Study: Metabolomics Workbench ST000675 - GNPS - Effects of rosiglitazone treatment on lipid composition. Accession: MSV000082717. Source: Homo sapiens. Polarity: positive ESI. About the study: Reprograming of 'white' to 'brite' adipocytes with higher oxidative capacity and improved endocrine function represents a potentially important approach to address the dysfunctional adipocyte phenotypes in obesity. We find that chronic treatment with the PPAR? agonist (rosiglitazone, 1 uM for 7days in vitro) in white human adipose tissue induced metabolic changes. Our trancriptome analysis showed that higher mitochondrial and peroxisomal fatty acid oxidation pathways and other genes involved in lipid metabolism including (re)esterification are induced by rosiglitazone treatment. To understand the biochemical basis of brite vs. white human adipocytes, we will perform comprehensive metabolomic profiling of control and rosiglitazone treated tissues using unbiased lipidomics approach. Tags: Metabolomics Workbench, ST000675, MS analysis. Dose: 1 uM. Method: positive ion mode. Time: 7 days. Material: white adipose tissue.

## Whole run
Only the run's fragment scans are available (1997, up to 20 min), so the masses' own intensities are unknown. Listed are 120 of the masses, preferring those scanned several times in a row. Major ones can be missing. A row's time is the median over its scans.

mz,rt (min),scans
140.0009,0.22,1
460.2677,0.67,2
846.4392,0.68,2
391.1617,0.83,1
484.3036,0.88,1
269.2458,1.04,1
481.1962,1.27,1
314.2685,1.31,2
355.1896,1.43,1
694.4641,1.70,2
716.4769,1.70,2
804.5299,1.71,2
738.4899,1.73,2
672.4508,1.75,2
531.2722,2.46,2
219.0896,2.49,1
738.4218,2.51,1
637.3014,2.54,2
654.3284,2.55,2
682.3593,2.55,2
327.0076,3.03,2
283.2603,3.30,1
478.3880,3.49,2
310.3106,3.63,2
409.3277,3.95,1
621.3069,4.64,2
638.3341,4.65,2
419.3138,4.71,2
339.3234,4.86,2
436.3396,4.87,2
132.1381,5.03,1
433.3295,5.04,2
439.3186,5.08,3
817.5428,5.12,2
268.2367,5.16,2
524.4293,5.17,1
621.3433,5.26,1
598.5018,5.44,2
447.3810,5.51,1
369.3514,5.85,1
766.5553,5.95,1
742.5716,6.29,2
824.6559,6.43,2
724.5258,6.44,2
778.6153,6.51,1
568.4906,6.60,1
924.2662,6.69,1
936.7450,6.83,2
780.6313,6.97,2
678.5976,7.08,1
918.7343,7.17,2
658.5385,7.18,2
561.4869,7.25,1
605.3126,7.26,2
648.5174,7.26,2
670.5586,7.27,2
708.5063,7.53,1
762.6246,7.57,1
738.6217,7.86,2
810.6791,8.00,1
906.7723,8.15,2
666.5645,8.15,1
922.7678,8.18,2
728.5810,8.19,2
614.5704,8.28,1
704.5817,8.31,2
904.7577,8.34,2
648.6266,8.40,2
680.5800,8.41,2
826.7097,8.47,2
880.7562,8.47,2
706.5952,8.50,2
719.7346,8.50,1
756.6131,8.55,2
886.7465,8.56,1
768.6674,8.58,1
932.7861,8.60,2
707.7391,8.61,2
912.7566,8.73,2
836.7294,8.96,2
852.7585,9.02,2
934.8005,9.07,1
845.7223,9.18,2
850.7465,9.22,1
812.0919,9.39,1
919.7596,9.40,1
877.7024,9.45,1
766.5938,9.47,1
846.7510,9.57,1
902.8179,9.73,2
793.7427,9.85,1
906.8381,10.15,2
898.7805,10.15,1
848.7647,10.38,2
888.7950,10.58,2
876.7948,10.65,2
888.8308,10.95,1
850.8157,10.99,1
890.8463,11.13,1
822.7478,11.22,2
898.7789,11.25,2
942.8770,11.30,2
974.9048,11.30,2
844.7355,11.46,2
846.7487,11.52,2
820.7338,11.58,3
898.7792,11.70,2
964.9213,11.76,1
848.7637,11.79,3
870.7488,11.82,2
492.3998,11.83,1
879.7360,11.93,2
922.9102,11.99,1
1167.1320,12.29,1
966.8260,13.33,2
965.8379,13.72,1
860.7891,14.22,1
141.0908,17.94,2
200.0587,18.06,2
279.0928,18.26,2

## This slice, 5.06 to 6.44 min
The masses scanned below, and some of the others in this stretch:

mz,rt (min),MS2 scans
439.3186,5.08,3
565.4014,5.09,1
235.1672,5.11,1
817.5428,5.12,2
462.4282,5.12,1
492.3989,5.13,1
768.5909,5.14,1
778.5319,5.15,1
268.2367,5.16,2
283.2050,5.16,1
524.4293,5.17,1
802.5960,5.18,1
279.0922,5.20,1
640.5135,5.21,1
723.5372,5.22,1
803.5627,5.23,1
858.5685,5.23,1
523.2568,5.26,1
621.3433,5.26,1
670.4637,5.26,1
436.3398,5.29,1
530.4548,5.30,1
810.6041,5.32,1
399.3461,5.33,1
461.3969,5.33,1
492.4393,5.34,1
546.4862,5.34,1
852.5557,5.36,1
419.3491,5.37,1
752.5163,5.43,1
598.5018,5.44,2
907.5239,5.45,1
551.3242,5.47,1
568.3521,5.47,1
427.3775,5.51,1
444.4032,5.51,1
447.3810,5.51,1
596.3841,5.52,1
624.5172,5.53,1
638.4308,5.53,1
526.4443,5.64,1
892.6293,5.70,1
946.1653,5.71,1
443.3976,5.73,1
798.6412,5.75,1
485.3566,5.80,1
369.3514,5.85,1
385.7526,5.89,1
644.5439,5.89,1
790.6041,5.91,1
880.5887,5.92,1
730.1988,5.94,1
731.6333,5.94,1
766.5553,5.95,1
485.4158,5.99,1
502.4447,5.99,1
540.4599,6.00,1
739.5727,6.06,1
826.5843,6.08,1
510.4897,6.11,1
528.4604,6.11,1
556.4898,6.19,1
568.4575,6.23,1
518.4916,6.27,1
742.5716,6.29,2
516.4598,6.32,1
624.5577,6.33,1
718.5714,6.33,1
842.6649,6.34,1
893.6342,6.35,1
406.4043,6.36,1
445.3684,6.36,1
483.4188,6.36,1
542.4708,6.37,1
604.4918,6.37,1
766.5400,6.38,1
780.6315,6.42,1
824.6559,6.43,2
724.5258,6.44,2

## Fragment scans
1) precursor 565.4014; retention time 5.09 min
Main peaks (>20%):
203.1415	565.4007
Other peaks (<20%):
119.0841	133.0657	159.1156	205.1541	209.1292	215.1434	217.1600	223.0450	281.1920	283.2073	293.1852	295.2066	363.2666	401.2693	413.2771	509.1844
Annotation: [M+H]+ of C40H52O2; best candidate, uncertain: Canthaxanthin (Euglenanone), CC(C=CC=C(C)C=CC1=C(C)C(=O)CCC1(C)C)=CC=CC=C(C)C=CC=C(C)C=CC1=C(C)C(=O)CCC1(C)C. Class: Prenol lipids.
Structure candidates for C40H52O2 [M+H]+, most likely first:
- 0.56 Canthaxanthin (Euglenanone), CC(C=CC=C(C)C=CC1=C(C)C(=O)CCC1(C)C)=CC=CC=C(C)C=CC=C(C)C=CC1=C(C)C(=O)CCC1(C)C
- 0.05 CC(C=CC=C(C)C=CC1=C(C)C(=O)CCC1(C)C)=CC=CC=C(C)C=CC=C(C)CCC1=C(C)C(=O)C=CC1(C)C
- 0.39 not listed
Fragment ions:
- 565.4007 C40H53O2+ (precursor)
- 363.2666 C26H35O+
- 295.2066 C21H27O+
- 283.2073 C20H27O+
- 281.1920 C20H25O+
- 217.1600 C15H21O+
- 215.1434 C15H19O+
- 203.1415 C14H19O+
- 159.1156 C12H15+
- 133.0657 C9H9O+

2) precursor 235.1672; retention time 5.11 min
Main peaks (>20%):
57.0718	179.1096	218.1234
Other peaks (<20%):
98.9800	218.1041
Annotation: Ion formula C15H23O2+; adduct and structure open. This scan alone may not settle the call.

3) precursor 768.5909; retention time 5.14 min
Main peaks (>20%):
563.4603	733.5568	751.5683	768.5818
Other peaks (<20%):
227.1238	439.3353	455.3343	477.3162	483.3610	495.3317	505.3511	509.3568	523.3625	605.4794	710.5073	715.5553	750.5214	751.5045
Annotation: Neutral losses: NH3 to 751.5683, H2O + NH3 to 733.5568. No confident formula. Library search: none.

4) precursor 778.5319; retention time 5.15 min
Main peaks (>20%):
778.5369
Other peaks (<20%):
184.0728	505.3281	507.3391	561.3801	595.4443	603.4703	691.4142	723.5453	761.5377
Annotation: Lipid: PC 36:6 (C44H76NO8P, [M+H]+).
Fragment ions:
- 778.5369 C44H77NO8P+ (precursor)
- 505.3281 C26H50O7P+
- 184.0728 C5H15NO4P+

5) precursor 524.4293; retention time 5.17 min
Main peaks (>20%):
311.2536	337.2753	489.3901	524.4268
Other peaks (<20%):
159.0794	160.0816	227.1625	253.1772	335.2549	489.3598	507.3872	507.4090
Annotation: Lipid: DG 28:3 (C31H54O5, [M+NH4]+).
Fragment ions:
- 524.4268 C31H58NO5+ (precursor)
- 489.3901 C31H53O4+ (H2O + NH3 lost)
- 337.2753 C21H37O3+
- 227.1625 C13H23O3+
- 159.0794 C11H11O+

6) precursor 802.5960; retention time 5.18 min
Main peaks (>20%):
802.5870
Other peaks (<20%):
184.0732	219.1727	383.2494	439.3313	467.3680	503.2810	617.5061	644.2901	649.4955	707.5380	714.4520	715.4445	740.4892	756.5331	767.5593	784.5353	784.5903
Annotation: Neutral losses: H2O to 784.5903, H2O + NH3 to 767.5593. No confident formula. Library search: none.

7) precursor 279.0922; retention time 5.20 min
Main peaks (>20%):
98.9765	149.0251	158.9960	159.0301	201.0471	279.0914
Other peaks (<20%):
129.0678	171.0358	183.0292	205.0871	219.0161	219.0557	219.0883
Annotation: [M+H]+ of C18H15OP: Triphenylphosphine oxide, O=P(c1ccccc1)(c1ccccc1)c1ccccc1, or an isomer much like it.

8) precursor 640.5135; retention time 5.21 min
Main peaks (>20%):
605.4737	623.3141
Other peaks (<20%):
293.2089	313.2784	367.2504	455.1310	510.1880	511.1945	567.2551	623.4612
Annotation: Ion formula C37H70NO7+; adduct and structure open. Some main peaks are unassigned, so the spectrum may be mixed.

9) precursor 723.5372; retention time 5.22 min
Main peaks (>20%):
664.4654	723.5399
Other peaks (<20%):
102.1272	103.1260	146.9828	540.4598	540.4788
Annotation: Tentatively the lipid SM 34:2;O2 (C39H77N2O6P, [M+Na]+).
Fragment ions:
- 723.5399 C39H77N2NaO6P+ (precursor)
- 664.4654 C36H68NNaO6P+ (C3H9N lost)
- 102.1272 C6H16N+

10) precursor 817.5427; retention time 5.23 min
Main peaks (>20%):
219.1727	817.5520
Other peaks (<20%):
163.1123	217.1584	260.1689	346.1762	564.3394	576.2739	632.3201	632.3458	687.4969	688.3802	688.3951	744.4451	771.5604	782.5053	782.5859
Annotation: Ion formula probably C48H73N4O7+.
Structure candidates for C48H69N3O7 [M+NH4]+, most likely first:
- 0.12 CC(C)(C)c1cc(Cn2c(=O)n(Cc3cc(C(C)(C)C)c(O)c(C(C)(C)C)c3)c(=O)n(C(O)c3cc(C(C)(C)C)c(O)c(C(C)(C)C)c3)c2=O)cc(C(C)(C)C)c1O (in silico)
- 0.04 CC(C)(C)c1cc(Cn2c(=O)n(Cc3cc(C(C)(C)C)c(O)c(C(C)(C)C)c3)c(=O)n(Cc3cc(C(C)(C)C)c(O)c(C(C)(C)CO)c3)c2=O)cc(C(C)(C)C)c1O (in silico)
- 0.84 not listed
Fragment ions:
- 817.5520 C48H73N4O7+ (precursor)
- 782.5053 C48H68N3O6+ (H2O + NH3 lost)
- 688.3951 C40H54N3O7+
- 576.2739 C32H38N3O7+
- 564.3394 C33H46N3O5+
- 346.1762 C18H24N3O4+
- 217.1584 C15H21O+
- 163.1123 C11H15O+

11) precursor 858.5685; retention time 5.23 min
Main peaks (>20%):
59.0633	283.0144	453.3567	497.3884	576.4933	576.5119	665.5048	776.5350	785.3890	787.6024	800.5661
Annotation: Ion formula probably C50H76N5O7+. This ion alone may not settle the call.
Fragment ions:
- 800.5661 C48H74N5O5+ (C2H2O2 lost)

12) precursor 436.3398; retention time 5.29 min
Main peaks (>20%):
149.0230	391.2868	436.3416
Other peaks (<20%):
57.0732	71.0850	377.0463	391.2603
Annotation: Ion formula C26H46NO4+; adduct and structure open.
Structure candidates for C26H42O4 [M+NH4]+, most likely first:
- 0.41 Diisononyl phthalate, CC(C)CCCCCCOC(=O)c1ccccc1C(=O)OCCCCCCC(C)C
- 0.08 Dinonyl phthalate, CCCCCCCCCOC(=O)c1ccccc1C(=O)OCCCCCCCCC
- 0.08 Octyl decyl phthalate, CCCCCCCCCCOC(=O)c1ccccc1C(=O)OCCCCCCCC
- 0.04 2-(6-ethylhexadecan-7-yloxycarbonyl)benzoic acid, CCCCCCCCCC(OC(=O)c1ccccc1C(=O)O)C(CC)CCCCC
- 0.03 2-(5-ethylhexadecan-6-yloxycarbonyl)benzoic acid, CCCCCCCCCCC(OC(=O)c1ccccc1C(=O)O)C(CC)CCCC
- 0.36 not listed
Fragment ions:
- 436.3416 C26H46NO4+ (precursor)
- 391.2868 C24H39O4+ (C2H7N lost)
- 149.0230 C8H5O3+
- 71.0850 C5H11+

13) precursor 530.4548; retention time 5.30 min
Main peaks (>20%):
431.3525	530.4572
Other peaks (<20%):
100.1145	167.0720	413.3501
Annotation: Ion C34H60NO3+, likely [M+H]+ of C34H59NO3; structure open.
Fragment ions:
- 530.4572 C34H60NO3+ (precursor)
- 431.3525 C28H47O3+ (C6H13N lost)

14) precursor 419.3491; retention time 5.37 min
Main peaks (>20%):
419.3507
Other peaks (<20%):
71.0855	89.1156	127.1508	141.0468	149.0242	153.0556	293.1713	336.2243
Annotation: Ion formula probably C27H47O3+. The call may need more than this one scan.

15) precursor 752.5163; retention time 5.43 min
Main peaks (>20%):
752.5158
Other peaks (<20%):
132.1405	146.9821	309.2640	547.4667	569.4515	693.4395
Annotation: Ion formula C40H76NNaO8P+; adduct and structure open. Class: Glycerophospholipids.
Fragment ions:
- 752.5158 C40H76NNaO8P+ (precursor)
- 146.9821 C2H5NaO4P+

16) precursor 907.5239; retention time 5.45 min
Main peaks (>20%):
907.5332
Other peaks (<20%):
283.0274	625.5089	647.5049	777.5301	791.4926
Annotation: Ion formula C47H81NaO13P+; adduct and structure open. Class: Glycerophospholipids. This ion alone may not settle the call.

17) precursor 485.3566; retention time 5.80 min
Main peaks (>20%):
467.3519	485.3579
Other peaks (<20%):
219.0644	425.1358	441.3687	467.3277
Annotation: Ion formula probably C29H50NaO4+.
Structure candidates for C29H50O4 [M+Na]+, most likely first:
- 0.07 Cc1c(C)c2c(c(C(O)O)c1O)CCC(C)(CCCC(C)CCCC(C)CCCC(C)C)O2
- 0.03 CC1=C(CCC(C)(O)CCCC(C)CCCC(C)CCCC(C)C)C(=O)C2(C)OC2(C)C1=O
- 0.03 Alpha-Tocospiro A, CC(=O)C1(O)C(C)=C(C)C(=O)C12CCC(C)(CCCC(C)CCCC(C)CCCC(C)C)O2
- 0.87 not listed
Fragment ions:
- 485.3579 C29H50NaO4+ (precursor)
- 467.3519 C29H48NaO3+ (H2O lost)
- 441.3687 C28H50NaO2+ (CO2 lost)

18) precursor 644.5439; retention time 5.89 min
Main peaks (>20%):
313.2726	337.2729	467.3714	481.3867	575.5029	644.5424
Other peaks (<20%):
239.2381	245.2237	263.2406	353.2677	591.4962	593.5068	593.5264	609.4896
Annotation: Ion formula probably C37H74NO7+.

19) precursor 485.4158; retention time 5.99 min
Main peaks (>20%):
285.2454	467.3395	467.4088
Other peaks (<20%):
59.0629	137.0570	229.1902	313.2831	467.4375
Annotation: Ion formula probably C29H57O5+.
Fragment ions:
- 467.4088 C29H55O4+ (H2O lost)

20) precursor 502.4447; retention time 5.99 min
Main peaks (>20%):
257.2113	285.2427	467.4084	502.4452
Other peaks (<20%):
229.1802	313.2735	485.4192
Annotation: Lipid: DG 26:0 (C29H56O5, [M+NH4]+).
Fragment ions:
- 502.4452 C29H60NO5+ (precursor)
- 485.4192 C29H57O5+ (NH3 lost)
- 467.4084 C29H55O4+ (H2O + NH3 lost)
- 313.2735 C19H37O3+
- 285.2427 C17H33O3+
- 257.2113 C15H29O3+
- 229.1802 C13H25O3+

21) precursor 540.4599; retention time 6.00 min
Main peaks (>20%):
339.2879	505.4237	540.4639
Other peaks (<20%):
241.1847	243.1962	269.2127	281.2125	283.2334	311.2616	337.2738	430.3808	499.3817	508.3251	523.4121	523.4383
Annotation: Ion C32H62NO5+, likely [M+NH4]+ of C32H58O5; structure open. Class: Glycerolipids. This scan alone may not settle the call.
Fragment ions:
- 540.4639 C32H62NO5+ (precursor)
- 523.4383 C32H59O5+ (NH3 lost)
- 505.4237 C32H57O4+ (H2O + NH3 lost)
- 339.2879 C21H39O3+
- 337.2738 C21H37O3+
- 281.2125 C17H29O3+
- 269.2127 C16H29O3+
- 243.1962 C14H27O3+

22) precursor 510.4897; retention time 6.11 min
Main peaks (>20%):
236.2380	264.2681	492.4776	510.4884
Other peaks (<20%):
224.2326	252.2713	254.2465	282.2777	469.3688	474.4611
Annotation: Tentatively the lipid Cer 32:1;O2 (C32H63NO3, [M+H]+).
Fragment ions:
- 510.4884 C32H64NO3+ (precursor)
- 492.4776 C32H62NO2+ (H2O lost)
- 282.2777 C18H36NO+
- 264.2681 C18H34N+
- 254.2465 C16H32NO+
- 236.2380 C16H30N+

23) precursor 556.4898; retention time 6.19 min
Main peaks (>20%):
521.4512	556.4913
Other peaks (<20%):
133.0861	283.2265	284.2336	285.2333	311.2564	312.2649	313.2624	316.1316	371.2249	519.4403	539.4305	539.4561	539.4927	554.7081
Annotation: Ion formula C33H66NO5+; adduct and structure open.

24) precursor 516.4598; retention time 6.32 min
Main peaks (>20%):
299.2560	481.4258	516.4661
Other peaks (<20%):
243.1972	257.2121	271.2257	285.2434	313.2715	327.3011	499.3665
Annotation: DG 27:0, C30H58O5, [M+NH4]+; diacylglycerol by its class-specific fragments.
Fragment ions:
- 516.4661 C30H62NO5+ (precursor)
- 481.4258 C30H57O4+ (H2O + NH3 lost)
- 313.2715 C19H37O3+
- 299.2560 C18H35O3+
- 285.2434 C17H33O3+
- 271.2257 C16H31O3+
- 257.2121 C15H29O3+
- 243.1972 C14H27O3+

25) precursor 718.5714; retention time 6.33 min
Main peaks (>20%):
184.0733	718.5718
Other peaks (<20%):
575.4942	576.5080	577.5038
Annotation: Level 3: PC O-32:1 | C40H80NO7P | [M+H]+.
Fragment ions:
- 718.5718 C40H81NO7P+ (precursor)
- 576.5080 C33H71NO4P+
- 184.0733 C5H15NO4P+

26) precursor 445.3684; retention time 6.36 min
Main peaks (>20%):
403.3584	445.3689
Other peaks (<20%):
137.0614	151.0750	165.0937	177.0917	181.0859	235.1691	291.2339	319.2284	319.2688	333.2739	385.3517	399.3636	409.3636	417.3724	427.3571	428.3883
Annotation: Ion formula C29H49O3+; adduct and structure open. Class: Prenol lipids.
Structure candidates for C29H48O3 [M+H]+, most likely first:
- 0.17 CC(=O)Oc1cc(C)c2c(c1)CCC(C)(CCCC(C)CCCC(C)CCCC(C)C)O2
- 0.05 CC(=CCC1=C(C)C(=O)C2(C)OC2(C)C1=O)CCCC(C)CCCC(C)CCCC(C)C
- 0.03 Cc1c(C)c2c(c(C)c1O)CC(=O)C(C)(CCCC(C)CCCC(C)CCCC(C)C)O2
- 0.75 not listed
Fragment ions:
- 445.3689 C29H49O3+ (precursor)
- 427.3571 C29H47O2+ (H2O lost)
- 417.3724 C28H49O2+ (CO lost)
- 403.3584 C27H47O2+ (C2H2O lost)
- 399.3636 C28H47O+ (CH2O2 lost)
- 319.2284 C20H31O3+
- 291.2339 C19H31O2+
- 235.1691 C15H23O2+
- 181.0859 C10H13O3+
- 177.0917 C11H13O2+
- 151.0750 C9H11O2+

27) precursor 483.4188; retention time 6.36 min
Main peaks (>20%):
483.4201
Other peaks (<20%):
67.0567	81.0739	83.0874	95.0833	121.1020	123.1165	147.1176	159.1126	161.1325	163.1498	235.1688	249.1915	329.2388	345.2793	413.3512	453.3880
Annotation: Ion formula probably C33H55O2+. This ion alone may not settle the call.

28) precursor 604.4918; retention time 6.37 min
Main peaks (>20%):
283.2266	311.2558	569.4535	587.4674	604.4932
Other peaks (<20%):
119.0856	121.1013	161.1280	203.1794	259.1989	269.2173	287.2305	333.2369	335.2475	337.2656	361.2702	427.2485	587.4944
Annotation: Fragments are those of a diacylglycerol. Mass fits DG 34:5, C37H62O5, as [M+NH4]+.
Fragment ions:
- 604.4932 C37H66NO5+ (precursor)
- 587.4674 C37H63O5+ (NH3 lost)
- 569.4535 C37H61O4+ (H2O + NH3 lost)
- 311.2558 C19H35O3+
- 283.2266 C17H31O3+
- 203.1794 C15H23+
- 121.1013 C9H13+
- 119.0856 C9H11+

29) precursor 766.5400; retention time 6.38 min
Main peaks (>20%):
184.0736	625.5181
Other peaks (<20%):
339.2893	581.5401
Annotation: Ion formula C43H77NO8P+; adduct and structure open.
Fragment ions:
- 625.5181 C41H69O4+
- 339.2893 C21H39O3+
- 184.0736 C5H15NO4P+

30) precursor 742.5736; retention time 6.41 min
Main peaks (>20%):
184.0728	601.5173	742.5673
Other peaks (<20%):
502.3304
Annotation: Lipid: PC O-34:3 (C42H80NO7P, [M+H]+).
Fragment ions:
- 742.5673 C42H81NO7P+ (precursor)
- 601.5173 C39H69O4+
- 502.3304 C26H49NO6P+
- 184.0728 C5H15NO4P+

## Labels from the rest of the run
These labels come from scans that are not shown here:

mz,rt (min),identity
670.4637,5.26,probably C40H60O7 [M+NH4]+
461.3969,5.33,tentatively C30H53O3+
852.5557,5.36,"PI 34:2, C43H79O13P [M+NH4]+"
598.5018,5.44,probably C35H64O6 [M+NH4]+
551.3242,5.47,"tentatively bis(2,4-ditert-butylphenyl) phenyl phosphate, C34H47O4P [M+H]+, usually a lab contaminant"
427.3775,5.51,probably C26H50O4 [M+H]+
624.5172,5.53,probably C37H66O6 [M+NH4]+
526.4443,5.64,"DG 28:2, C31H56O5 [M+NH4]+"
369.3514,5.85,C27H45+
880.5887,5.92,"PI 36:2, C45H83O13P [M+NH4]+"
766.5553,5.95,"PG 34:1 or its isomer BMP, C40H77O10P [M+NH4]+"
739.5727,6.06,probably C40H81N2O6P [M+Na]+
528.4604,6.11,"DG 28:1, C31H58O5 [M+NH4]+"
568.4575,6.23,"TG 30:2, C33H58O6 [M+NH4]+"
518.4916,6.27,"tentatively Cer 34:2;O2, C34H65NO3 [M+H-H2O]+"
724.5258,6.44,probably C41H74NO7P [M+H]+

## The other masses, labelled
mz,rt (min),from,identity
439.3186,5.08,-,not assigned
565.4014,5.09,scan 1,"tentatively Canthaxanthin (Euglenanone), C40H52O2 [M+H]+"
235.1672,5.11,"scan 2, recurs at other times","probably C15H23O2+ (perhaps background, or a peak's tail)"
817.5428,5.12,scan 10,tentatively C48H73N4O7+
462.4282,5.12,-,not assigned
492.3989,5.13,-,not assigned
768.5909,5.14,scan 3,not assigned
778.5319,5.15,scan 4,"PC 36:6, C44H76NO8P [M+H]+"
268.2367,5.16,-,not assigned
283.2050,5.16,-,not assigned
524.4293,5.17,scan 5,"DG 28:3, C31H54O5 [M+NH4]+"
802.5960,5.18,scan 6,not assigned
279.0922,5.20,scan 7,"likely Triphenylphosphine oxide or an isomer, C18H15OP [M+H]+, usually a lab contaminant"
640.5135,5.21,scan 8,probably C37H70NO7+ (the spectrum may be mixed)
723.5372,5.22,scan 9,"tentatively SM 34:2;O2, C39H77N2O6P [M+Na]+"
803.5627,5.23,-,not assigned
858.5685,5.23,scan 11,tentatively C50H76N5O7+
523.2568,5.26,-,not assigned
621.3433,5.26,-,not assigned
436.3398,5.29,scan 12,C26H46NO4+
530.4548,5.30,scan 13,probably C34H59NO3 [M+H]+
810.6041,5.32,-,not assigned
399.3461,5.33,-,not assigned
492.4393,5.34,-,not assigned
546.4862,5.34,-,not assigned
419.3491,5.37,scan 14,tentatively C27H47O3+
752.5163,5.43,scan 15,C40H76NNaO8P+
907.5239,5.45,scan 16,probably C47H81NaO13P+
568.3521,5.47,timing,"probably [M+NH4]+ of the molecule that gives 551.3242 (tentatively bis(2,4-ditert-butylphenyl) phenyl phosphate), usually a lab contaminant"
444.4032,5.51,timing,probably [M+NH4]+ of the molecule that gives 427.3775 (C26H50O4)
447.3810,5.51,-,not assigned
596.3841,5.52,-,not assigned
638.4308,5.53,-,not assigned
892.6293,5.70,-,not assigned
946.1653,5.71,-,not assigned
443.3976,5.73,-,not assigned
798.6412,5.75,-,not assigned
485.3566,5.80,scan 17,tentatively C29H50NaO4+
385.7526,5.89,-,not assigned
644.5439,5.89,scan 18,tentatively C37H74NO7+
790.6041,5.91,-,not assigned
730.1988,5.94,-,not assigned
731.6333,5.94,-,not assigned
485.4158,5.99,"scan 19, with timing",probably [M+H]+ of the molecule that gives 502.4447 (DG 26:0)
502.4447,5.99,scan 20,"DG 26:0, C29H56O5 [M+NH4]+"
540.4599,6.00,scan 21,probably C32H58O5 [M+NH4]+
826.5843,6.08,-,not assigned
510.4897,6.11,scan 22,"tentatively Cer 32:1;O2, C32H63NO3 [M+H]+"
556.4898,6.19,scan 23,probably C33H66NO5+
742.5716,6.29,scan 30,"PC O-34:3, C42H80NO7P [M+H]+"
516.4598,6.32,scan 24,"DG 27:0, C30H58O5 [M+NH4]+"
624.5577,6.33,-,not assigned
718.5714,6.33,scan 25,"PC O-32:1, C40H80NO7P [M+H]+"
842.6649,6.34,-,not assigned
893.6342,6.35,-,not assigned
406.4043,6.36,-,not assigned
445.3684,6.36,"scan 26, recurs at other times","C29H49O3+ (perhaps background, or a peak's tail)"
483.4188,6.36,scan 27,tentatively C33H55O2+
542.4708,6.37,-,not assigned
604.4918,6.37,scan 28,"DG 34:5, C37H62O5 [M+NH4]+"
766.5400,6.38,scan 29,C43H77NO8P+
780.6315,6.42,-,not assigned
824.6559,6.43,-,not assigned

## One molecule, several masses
- At 5.47 min, 2 masses probably come from one molecule, tentatively bis(2,4-ditert-butylphenyl) phenyl phosphate (C34H47O4P), usually a lab contaminant: 551.3242 [M+H]+ and 568.3521 [M+NH4]+.
- At 5.51 min, 2 masses probably come from one molecule, C26H50O4: 427.3775 [M+H]+ and 444.4032 [M+NH4]+.
- At 5.99 min, 2 masses probably come from one molecule, DG 26:0 (C29H56O5): 502.4447 [M+NH4]+ and 485.4158 [M+H]+.